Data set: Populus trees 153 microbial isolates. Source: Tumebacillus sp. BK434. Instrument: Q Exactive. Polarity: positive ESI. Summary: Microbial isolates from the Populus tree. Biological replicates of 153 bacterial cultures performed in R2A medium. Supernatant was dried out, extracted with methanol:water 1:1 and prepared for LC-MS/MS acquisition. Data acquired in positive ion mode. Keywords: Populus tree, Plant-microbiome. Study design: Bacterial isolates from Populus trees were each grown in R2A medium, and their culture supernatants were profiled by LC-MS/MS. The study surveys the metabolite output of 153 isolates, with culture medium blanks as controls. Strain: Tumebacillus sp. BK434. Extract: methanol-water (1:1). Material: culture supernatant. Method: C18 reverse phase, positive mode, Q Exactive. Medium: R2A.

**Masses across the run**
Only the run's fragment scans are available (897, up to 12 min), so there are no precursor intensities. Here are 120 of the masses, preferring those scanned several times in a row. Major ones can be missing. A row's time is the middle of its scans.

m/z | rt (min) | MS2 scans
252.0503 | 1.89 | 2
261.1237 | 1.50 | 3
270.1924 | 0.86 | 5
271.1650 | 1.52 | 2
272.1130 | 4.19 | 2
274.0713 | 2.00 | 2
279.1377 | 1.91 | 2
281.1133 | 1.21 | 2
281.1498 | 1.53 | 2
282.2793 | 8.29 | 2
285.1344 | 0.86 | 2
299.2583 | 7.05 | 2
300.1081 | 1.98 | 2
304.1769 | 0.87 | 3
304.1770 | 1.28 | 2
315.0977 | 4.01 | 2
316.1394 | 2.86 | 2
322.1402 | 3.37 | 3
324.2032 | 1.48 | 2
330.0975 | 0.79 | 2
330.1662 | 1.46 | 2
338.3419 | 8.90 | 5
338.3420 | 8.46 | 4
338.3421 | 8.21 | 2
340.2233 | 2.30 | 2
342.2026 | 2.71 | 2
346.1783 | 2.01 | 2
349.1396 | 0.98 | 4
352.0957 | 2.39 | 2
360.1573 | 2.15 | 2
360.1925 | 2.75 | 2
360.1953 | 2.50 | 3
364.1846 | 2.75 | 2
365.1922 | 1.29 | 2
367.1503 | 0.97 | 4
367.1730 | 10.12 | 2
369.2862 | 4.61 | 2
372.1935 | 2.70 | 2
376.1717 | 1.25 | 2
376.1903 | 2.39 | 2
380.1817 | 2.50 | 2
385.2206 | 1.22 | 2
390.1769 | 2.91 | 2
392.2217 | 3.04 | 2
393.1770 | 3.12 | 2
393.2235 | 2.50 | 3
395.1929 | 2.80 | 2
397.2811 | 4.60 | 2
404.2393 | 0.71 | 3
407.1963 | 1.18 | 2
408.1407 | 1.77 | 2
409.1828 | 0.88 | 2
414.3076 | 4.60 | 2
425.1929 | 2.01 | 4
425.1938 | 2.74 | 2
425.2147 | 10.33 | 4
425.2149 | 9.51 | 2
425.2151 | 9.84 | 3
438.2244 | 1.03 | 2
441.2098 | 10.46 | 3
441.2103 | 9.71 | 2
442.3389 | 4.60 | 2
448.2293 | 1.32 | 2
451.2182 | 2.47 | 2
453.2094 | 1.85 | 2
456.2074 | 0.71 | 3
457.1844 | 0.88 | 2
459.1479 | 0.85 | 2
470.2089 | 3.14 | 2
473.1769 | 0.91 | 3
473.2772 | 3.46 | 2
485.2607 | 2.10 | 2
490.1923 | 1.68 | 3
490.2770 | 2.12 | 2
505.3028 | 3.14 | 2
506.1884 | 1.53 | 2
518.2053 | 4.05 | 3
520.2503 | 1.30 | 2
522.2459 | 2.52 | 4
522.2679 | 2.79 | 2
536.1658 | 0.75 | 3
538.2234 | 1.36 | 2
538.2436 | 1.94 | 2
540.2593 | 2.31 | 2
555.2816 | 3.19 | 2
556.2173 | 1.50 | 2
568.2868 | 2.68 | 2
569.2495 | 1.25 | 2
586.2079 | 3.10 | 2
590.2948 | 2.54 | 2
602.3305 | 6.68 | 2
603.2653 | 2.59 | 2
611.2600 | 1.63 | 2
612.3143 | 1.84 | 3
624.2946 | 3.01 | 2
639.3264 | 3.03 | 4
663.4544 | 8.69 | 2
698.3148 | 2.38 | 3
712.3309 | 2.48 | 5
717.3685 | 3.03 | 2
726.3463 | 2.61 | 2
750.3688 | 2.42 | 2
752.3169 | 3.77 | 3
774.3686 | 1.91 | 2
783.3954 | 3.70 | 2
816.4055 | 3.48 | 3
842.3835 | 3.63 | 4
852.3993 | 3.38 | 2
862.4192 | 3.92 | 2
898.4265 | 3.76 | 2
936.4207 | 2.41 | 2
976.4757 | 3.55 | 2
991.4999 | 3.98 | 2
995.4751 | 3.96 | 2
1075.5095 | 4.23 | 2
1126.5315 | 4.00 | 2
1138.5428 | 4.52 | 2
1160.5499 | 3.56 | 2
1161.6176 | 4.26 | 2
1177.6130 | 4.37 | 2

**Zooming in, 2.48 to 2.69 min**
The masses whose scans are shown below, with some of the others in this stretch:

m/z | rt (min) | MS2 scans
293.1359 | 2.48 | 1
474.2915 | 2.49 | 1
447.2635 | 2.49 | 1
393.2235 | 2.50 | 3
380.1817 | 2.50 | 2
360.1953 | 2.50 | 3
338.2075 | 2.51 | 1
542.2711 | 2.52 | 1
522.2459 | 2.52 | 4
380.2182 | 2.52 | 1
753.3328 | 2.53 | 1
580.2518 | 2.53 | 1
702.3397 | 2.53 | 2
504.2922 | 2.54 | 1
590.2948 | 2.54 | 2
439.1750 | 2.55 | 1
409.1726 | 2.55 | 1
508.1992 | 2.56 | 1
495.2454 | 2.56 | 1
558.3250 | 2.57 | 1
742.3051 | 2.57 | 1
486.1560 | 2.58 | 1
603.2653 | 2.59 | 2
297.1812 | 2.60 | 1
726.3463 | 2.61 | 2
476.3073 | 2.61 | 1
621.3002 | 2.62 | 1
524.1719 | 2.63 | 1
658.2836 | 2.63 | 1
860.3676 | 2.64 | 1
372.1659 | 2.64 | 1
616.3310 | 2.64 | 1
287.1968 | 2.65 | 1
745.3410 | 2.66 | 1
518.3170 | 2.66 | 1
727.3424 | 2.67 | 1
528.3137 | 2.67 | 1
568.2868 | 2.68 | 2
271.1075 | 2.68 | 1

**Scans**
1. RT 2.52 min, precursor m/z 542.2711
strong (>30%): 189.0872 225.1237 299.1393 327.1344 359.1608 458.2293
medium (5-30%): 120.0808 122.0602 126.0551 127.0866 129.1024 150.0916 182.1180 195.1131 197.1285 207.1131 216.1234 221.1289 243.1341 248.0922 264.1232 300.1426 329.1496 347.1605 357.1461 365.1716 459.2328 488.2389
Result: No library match. No confident formula. Losses from the precursor: 3 H2O to 488.2389. Fragments with one fitting formula: 150.0916 C9H12NO+, 129.1024 C6H13N2O+, 127.0866 C6H11N2O+, 126.0551 C6H8NO2+, 122.0602 C7H8NO+, 120.0808 C8H10N+.

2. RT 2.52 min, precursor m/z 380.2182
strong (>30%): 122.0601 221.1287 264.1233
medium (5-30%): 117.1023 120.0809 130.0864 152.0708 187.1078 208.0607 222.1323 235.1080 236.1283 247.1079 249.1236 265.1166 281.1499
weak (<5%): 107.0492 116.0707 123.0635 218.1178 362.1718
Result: C19H30N3O5+; most likely C19H29N3O5 as [M+H]+. No structure assigned. Confidence 0.99.
Peaks:
  117.1023 C5H13N2O+
  120.0809 C8H10N+
  122.0601 C7H8NO+
  130.0864 C6H12NO2+
  152.0708 C8H10NO2+
  187.1078 C8H15N2O3+
  208.0607 C10H10NO4+
  218.1178 C13H16NO2+
  221.1287 C12H17N2O2+
  235.1080 C12H15N2O3+
  236.1283 C13H18NO3+
  247.1079 C13H15N2O3+
  249.1236 C13H17N2O3+
  264.1233 C14H18NO4+
  281.1499 C14H21N2O4+

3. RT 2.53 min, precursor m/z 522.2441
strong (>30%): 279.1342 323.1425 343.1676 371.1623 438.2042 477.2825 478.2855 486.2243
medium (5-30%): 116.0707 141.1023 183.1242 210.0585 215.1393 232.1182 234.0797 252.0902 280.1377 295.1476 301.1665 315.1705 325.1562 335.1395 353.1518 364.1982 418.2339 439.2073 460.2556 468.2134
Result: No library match. No confident formula. Losses from the precursor: 2 H2O to 486.2243, 3 H2O to 468.2134. Fragments with one fitting formula: 141.1023 C7H13N2O+, 116.0707 C5H10NO2+.

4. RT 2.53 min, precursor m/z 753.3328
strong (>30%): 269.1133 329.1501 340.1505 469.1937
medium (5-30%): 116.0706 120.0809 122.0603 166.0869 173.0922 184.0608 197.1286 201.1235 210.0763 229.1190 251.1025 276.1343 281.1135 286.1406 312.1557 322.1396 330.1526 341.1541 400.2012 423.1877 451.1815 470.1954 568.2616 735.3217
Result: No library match. No confident formula. Fragments with one fitting formula: 173.0922 C7H13N2O3+, 166.0869 C9H12NO2+, 122.0603 C7H8NO+, 120.0809 C8H10N+, 116.0706 C5H10NO2+. Often a marker: 120.0809 (phenylalanine immonium); isomers are possible.

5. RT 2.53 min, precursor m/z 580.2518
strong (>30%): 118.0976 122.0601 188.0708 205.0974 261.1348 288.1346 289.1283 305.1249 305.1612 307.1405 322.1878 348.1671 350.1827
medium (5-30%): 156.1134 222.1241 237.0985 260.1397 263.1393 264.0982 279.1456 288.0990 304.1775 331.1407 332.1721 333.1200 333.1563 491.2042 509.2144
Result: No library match. No confident formula. Fragments with one fitting formula: 156.1134 C7H14N3O+, 122.0601 C7H8NO+, 118.0976 C4H12N3O+.

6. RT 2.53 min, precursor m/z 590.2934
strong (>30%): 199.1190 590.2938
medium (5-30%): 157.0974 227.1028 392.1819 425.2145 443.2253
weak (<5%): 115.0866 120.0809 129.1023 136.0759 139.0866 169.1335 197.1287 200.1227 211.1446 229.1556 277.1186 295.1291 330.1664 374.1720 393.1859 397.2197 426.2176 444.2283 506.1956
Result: C27H40N7O8+; most likely C27H39N7O8 as [M+H]+. No structure assigned. Confidence 0.99. Likely class: Polypeptides.
Peaks:
  115.0866 C5H11N2O+
  139.0866 C7H11N2O+
  157.0974 C7H13N2O2+
  169.1335 C9H17N2O+
  197.1287 C10H17N2O2+
  199.1190 C8H15N4O2+
  227.1028 C10H15N2O4+
  277.1186 C14H17N2O4+
  374.1720 C19H24N3O5+
  392.1819 C19H26N3O6+
  425.2145 C18H29N6O6+
  443.2253 C18H31N6O7+
  590.2938 C27H40N7O8+ (precursor)
Candidates for C27H39N7O8 [M+H]+, with the chance of each:
  CC(=O)NC(CCCNC(=N)N)C(=O)N1CCCC1C(=O)NC(CCC(=O)O)C(=O)NC(Cc1ccccc1)C(=O)O (in silico), p=10%
  other, p=90%

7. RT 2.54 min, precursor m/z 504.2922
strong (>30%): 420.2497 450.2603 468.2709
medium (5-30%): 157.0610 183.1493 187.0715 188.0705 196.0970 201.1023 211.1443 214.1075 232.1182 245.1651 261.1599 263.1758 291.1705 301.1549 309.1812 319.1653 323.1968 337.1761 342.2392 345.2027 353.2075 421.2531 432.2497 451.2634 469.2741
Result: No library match. No confident formula. Losses from the precursor: 2 H2O to 468.2709, 3 H2O to 450.2603. Fragments with one fitting formula: 157.0610 C6H9N2O3+.

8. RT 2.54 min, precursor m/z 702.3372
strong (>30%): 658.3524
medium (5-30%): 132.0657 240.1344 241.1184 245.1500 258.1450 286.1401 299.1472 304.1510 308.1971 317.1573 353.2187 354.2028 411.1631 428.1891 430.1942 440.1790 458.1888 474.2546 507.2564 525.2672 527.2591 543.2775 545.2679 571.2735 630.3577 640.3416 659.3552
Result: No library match. Ranked ion formulas (unconfirmed): C40H52N3O4S2+ 0.11. Fragments with one fitting formula: 132.0657 C5H10NO3+.

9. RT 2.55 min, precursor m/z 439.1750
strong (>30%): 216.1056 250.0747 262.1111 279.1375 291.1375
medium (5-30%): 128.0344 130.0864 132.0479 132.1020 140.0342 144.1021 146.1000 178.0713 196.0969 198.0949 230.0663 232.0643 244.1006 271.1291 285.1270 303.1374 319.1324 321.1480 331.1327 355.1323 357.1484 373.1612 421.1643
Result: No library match. Ranked ion formulas (unconfirmed): C17H31N2O9S+ 0.29. Fragments with one fitting formula: 144.1021 C7H14NO2+, 140.0342 C6H6NO3+, 132.1020 C6H14NO2+, 130.0864 C6H12NO2+, 128.0344 C5H6NO3+.

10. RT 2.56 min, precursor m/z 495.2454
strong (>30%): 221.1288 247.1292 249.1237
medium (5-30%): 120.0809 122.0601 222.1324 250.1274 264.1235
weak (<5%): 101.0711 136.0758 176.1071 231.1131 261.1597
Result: Ion formula C23H35N4O8+; adduct and structure open. Confidence 1.00. Likely class: Polypeptides.
Peaks:
  120.0809 C8H10N+
  122.0601 C7H8NO+
  221.1288 C12H17N2O2+
  231.1131 C13H15N2O2+
  247.1292 C10H19N2O5+
  249.1237 C13H17N2O3+
  264.1235 C14H18NO4+

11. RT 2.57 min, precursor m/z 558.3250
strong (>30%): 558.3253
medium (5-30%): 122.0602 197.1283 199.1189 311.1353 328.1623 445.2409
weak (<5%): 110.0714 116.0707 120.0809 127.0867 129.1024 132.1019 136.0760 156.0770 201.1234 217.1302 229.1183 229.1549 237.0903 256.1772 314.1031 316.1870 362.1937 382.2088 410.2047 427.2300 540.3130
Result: C24H44N7O8+; most likely C24H43N7O8 as [M+H]+. No structure assigned. Confidence 0.95.
Peaks:
  110.0714 C5H8N3+
  116.0707 C5H10NO2+
  120.0809 C8H10N+
  122.0602 C7H8NO+
  127.0867 C6H11N2O+
  129.1024 C6H13N2O+
  132.1019 C6H14NO2+
  136.0760 C8H10NO+
  156.0770 C6H10N3O2+
  197.1283 C10H17N2O2+
  199.1189 C8H15N4O2+
  201.1234 C9H17N2O3+
  217.1302 C8H17N4O3+
  229.1183 C10H17N2O4+
  229.1549 C11H21N2O3+
  256.1772 C11H22N5O2+
  311.1353 C13H19N4O5+
  316.1870 C14H26N3O5+
  328.1623 C13H22N5O5+
  382.2088 C17H28N5O5+
  410.2047 C18H28N5O6+
  427.2300 C18H31N6O6+
  445.2409 C18H33N6O7+
  540.3130 C24H42N7O7+
  558.3253 C24H44N7O8+ (precursor)

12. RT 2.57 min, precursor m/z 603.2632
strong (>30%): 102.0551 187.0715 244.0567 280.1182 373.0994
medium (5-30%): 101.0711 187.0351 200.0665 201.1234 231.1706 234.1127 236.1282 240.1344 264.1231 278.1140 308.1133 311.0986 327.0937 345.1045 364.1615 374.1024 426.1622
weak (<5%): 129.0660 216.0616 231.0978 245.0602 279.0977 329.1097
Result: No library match. No confident formula. Fragments with one fitting formula: 102.0551 C4H8NO2+, 101.0711 C4H9N2O+.

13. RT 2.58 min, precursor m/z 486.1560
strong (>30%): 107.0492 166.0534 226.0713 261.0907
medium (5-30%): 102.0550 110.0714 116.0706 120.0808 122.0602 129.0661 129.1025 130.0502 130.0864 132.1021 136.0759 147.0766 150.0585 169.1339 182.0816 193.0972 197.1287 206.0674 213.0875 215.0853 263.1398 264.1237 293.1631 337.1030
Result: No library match. No confident formula. Fragments with one fitting formula: 169.1339 C9H17N2O+, 147.0766 C5H11N2O3+, 136.0759 C8H10NO+, 132.1021 C6H14NO2+, 130.0864 C6H12NO2+, 130.0502 C5H8NO3+, 129.1025 C6H13N2O+, 129.0661 C5H9N2O2+, 122.0602 C7H8NO+, 120.0808 C8H10N+, 116.0706 C5H10NO2+, 110.0714 C5H8N3+, 107.0492 C7H7O+, 102.0550 C4H8NO2+. Often a marker: 136.0759 (tyrosine immonium), 120.0808 (phenylalanine immonium); isomers are possible.

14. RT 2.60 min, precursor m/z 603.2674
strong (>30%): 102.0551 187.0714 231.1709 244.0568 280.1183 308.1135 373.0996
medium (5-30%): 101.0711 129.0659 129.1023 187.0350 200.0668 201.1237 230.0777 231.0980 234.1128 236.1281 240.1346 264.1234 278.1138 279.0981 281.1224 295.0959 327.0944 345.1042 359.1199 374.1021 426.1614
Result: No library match. No confident formula. Fragments with one fitting formula: 129.1023 C6H13N2O+, 129.0659 C5H9N2O2+, 102.0551 C4H8NO2+, 101.0711 C4H9N2O+.

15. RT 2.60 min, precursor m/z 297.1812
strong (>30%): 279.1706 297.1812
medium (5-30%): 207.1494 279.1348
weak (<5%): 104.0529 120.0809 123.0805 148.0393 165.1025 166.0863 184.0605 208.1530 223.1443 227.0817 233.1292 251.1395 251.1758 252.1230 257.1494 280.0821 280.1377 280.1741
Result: Best ion formula, uncertain: C15H25N2O4+. Confidence 0.80.
Peaks:
  120.0809 C8H10N+
  207.1494 C12H19N2O+
  223.1443 C12H19N2O2+
  251.1395 C13H19N2O3+
  279.1706 C15H23N2O3+
  297.1812 C15H25N2O4+ (precursor)

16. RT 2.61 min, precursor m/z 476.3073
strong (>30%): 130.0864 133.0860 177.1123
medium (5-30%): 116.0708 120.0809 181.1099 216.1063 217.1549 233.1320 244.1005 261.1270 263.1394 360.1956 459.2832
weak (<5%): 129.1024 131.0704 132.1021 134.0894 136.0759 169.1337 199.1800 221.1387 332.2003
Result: Best ion formula, uncertain: C20H46NO11+. Confidence 0.74.
Peaks:
  131.0704 C6H11O3+
  133.0860 C6H13O3+
  177.1123 C8H17O4+
  181.1099 C10H15NO2+•
  221.1387 C10H21O5+
  233.1320 C18H17+

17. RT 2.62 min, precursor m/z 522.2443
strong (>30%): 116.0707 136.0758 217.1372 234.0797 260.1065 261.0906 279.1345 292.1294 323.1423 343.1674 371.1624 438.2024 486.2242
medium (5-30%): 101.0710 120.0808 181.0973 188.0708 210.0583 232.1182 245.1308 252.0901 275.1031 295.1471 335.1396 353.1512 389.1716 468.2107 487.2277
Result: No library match. No confident formula. Losses from the precursor: 2 H2O to 486.2242. Fragments with one fitting formula: 136.0758 C8H10NO+, 120.0808 C8H10N+, 116.0707 C5H10NO2+, 101.0710 C4H9N2O+. Often a marker: 136.0758 (tyrosine immonium); isomers are possible.

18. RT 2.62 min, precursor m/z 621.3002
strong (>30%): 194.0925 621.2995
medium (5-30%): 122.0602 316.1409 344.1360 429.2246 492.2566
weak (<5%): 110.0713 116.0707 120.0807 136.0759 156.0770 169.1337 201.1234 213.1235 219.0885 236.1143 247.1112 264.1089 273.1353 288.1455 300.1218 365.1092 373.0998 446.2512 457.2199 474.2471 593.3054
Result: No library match. No confident formula. Losses from the precursor: C5H7NO3 to 492.2566. Fragments with one fitting formula: 156.0770 C6H10N3O2+, 136.0759 C8H10NO+, 122.0602 C7H8NO+, 116.0707 C5H10NO2+.

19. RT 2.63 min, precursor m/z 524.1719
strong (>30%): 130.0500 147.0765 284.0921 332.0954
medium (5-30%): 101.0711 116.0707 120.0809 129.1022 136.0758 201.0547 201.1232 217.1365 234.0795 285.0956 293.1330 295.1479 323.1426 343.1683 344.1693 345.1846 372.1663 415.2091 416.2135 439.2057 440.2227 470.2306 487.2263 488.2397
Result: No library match. No confident formula. Fragments with one fitting formula: 147.0765 C5H11N2O3+, 136.0758 C8H10NO+, 130.0500 C5H8NO3+, 129.1022 C6H13N2O+, 120.0809 C8H10N+, 116.0707 C5H10NO2+, 101.0711 C4H9N2O+. Often a marker: 136.0758 (tyrosine immonium); isomers are possible.

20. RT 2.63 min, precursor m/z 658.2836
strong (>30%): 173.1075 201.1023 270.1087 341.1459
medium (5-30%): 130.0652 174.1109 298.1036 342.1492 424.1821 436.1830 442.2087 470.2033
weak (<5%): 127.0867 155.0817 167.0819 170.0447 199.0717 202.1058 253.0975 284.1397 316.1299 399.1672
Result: C30H40N7O10+; most likely C30H39N7O10 as [M+H]+. No structure assigned. Confidence 0.97.
Peaks:
  127.0867 C6H11N2O+
  130.0652 C9H8N+
  155.0817 C7H11N2O2+
  167.0819 C8H11N2O2+
  173.1075 C11H13N2+
  199.0717 C8H11N2O4+
  201.1023 C12H13N2O+
  270.1087 C11H16N3O5+
  284.1397 C16H18N3O2+
  298.1036 C12H16N3O6+
  341.1459 C14H21N4O6+
  399.1672 C20H23N4O5+
  424.1821 C18H26N5O7+
  436.1830 C19H26N5O7+

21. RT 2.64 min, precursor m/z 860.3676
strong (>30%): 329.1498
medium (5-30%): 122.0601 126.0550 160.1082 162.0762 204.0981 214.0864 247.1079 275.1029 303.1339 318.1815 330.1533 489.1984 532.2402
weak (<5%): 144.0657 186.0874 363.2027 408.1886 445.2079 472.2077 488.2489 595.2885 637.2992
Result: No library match. No confident formula. Fragments with one fitting formula: 162.0762 C6H12NO4+, 160.1082 C6H14N3O2+, 126.0550 C6H8NO2+, 122.0601 C7H8NO+.

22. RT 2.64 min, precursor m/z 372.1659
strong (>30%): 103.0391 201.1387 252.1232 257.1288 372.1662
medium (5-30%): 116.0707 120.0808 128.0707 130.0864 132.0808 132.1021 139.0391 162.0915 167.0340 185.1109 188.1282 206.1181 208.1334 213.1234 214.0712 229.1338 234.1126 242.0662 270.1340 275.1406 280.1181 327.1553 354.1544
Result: C17H26NO8+; most likely C17H25NO8 as [M+H]+. No structure assigned. A better scan would help confirm this. Confidence 0.89.
Peaks:
  103.0391 C4H7O3+
  116.0707 C5H10NO2+
  120.0808 C8H10N+
  128.0707 C6H10NO2+
  130.0864 C6H12NO2+
  132.0808 C9H10N+
  132.1021 C6H14NO2+
  139.0391 C7H7O3+
  162.0915 C10H12NO+
  167.0340 C8H7O4+
  188.1282 C9H18NO3+
  206.1181 C12H16NO2+
  208.1334 C12H18NO2+
  214.0712 C9H12NO5+
  234.1126 C13H16NO3+
  242.0662 C10H12NO6+
  252.1232 C13H18NO4+
  270.1340 C13H20NO5+
  280.1181 C14H18NO5+
  354.1544 C17H24NO7+
  372.1662 C17H26NO8+ (precursor)

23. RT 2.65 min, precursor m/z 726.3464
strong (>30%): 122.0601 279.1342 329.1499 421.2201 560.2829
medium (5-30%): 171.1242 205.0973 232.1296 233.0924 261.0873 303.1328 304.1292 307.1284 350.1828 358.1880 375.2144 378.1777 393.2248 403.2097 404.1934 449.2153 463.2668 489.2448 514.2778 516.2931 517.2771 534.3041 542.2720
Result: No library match. No confident formula. Fragments with one fitting formula: 171.1242 C7H15N4O+, 122.0601 C7H8NO+.

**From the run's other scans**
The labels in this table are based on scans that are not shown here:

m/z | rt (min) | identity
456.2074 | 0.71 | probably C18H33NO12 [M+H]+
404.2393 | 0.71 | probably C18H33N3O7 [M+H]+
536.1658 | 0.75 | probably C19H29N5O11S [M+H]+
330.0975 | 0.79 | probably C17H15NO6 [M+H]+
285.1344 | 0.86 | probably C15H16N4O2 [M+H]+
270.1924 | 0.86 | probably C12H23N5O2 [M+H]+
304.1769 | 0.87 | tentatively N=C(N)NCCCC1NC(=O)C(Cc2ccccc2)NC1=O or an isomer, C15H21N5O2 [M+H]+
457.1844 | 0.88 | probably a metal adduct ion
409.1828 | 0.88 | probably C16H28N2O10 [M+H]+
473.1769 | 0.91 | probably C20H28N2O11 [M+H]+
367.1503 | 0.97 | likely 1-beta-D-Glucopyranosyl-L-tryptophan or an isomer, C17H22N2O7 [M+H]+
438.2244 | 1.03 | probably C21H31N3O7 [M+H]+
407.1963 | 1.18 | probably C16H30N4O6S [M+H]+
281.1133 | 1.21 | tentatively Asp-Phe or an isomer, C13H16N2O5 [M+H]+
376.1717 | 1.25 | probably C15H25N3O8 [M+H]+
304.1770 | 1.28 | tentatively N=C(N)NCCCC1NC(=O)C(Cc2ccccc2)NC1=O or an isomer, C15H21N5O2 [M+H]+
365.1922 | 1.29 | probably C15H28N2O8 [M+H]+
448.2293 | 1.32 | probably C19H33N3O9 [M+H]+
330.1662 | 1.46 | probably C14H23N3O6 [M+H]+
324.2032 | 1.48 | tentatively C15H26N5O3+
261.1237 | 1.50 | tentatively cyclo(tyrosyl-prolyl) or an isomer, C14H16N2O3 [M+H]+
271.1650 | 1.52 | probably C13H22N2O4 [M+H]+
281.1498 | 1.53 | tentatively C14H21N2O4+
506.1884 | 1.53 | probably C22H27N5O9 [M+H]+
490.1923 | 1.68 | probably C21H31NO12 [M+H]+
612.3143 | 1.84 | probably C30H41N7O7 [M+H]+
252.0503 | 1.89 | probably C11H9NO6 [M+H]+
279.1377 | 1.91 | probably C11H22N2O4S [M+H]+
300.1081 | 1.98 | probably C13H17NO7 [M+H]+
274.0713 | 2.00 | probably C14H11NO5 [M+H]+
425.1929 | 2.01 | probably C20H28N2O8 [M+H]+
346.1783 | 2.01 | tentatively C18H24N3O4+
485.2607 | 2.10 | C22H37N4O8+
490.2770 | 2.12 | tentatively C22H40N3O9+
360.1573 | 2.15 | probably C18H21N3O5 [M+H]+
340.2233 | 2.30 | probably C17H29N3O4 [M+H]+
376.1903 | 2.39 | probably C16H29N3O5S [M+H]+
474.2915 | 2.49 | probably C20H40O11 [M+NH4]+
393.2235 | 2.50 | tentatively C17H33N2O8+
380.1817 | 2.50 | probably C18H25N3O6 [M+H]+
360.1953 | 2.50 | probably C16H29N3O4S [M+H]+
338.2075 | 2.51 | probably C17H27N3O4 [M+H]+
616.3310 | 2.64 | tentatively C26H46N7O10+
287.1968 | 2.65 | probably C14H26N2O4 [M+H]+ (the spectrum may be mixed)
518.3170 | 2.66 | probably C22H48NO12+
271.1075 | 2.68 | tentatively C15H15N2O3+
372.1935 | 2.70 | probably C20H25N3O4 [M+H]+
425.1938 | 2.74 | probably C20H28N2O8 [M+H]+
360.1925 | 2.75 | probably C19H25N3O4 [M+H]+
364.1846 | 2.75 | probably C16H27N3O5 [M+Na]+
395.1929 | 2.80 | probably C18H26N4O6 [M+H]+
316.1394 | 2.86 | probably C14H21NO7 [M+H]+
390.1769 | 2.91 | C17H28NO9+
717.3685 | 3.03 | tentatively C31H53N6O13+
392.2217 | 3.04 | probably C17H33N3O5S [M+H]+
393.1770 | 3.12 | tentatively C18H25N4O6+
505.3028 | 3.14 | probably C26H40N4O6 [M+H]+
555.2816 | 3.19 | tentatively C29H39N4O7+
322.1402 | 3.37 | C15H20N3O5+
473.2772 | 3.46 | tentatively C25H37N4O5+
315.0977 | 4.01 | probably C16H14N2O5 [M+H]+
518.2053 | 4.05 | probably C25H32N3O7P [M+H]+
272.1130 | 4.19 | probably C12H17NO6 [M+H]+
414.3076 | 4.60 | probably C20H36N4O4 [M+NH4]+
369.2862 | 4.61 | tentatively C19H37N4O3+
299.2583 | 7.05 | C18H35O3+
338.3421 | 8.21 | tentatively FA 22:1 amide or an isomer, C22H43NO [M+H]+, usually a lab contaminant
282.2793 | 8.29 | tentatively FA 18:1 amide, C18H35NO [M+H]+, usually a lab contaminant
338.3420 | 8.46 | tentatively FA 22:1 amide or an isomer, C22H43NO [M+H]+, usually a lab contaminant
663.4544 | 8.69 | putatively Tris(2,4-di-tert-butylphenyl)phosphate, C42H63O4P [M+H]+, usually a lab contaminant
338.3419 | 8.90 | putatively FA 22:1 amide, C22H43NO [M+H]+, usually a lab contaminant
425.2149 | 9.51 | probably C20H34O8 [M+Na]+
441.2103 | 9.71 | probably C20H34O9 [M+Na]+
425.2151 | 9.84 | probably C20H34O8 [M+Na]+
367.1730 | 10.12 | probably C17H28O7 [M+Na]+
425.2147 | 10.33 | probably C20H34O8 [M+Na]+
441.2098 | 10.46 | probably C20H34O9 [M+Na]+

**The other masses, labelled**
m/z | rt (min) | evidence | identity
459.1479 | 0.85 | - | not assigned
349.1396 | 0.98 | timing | probably [M+H-H2O]+ of the molecule that gives 367.1503 (likely 1-beta-D-Glucopyranosyl-L-tryptophan or an isomer)
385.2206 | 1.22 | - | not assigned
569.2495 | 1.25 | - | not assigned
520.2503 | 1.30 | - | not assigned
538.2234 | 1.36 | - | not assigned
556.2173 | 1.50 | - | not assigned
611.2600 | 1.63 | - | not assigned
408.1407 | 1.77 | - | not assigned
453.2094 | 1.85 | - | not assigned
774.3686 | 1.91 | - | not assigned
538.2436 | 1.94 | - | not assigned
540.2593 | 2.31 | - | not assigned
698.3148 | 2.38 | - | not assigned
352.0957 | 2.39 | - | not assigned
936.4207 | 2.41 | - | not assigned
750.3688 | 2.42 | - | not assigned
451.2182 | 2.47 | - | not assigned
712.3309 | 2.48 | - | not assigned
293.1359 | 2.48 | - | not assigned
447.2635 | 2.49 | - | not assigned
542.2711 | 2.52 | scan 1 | not assigned
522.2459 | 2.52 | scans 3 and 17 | not assigned
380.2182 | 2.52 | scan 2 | probably C19H29N3O5 [M+H]+
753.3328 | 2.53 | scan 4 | not assigned
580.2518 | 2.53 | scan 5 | not assigned
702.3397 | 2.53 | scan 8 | not assigned
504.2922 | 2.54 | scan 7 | not assigned
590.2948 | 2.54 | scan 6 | probably C27H39N7O8 [M+H]+
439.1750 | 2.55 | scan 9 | not assigned
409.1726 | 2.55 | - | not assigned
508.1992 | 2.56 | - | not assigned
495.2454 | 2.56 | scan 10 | C23H35N4O8+
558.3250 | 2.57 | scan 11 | probably C24H43N7O8 [M+H]+
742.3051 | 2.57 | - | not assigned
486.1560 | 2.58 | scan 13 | not assigned
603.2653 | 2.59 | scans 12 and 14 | not assigned
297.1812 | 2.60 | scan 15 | tentatively C15H25N2O4+
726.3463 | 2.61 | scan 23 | not assigned
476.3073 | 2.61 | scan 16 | tentatively C20H46NO11+, in a PEG-type series, so probably a contaminant
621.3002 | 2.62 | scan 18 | not assigned
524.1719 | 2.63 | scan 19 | not assigned
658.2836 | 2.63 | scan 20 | probably C30H39N7O10 [M+H]+
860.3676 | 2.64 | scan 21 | not assigned
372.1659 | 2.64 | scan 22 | probably C17H25NO8 [M+H]+
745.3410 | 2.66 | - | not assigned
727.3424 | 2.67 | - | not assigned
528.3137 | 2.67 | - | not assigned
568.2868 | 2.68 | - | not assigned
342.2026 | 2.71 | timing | probably [M+H]+ of the molecule that gives 364.1846 (C16H27N3O5)
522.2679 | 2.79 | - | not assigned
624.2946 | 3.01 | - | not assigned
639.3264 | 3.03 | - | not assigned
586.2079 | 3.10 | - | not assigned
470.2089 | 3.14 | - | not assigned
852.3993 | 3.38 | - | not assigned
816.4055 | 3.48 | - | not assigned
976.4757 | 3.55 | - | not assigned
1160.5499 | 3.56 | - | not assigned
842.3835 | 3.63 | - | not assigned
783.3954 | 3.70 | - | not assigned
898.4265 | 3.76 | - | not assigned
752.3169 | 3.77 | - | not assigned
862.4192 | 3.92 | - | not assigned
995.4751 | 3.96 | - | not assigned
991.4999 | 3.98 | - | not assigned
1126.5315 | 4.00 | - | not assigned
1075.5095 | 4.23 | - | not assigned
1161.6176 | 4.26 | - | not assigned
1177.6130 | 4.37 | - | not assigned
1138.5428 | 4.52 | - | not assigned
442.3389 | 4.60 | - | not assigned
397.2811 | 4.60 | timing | probably [M+H]+ of the molecule that gives 414.3076 (C20H36N4O4)
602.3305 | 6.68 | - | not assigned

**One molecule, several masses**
- At 0.97 min, 2 masses probably come from one molecule, likely 1-beta-D-Glucopyranosyl-L-tryptophan or an isomer (C17H22N2O7): 367.1503 [M+H]+ and 349.1396 [M+H-H2O]+.
- At 2.75 min, 2 masses probably come from one molecule, C16H27N3O5: 364.1846 [M+Na]+ and 342.2026 [M+H]+.
- At 4.60 min, 2 masses probably come from one molecule, C20H36N4O4: 414.3076 [M+NH4]+ and 397.2811 [M+H]+.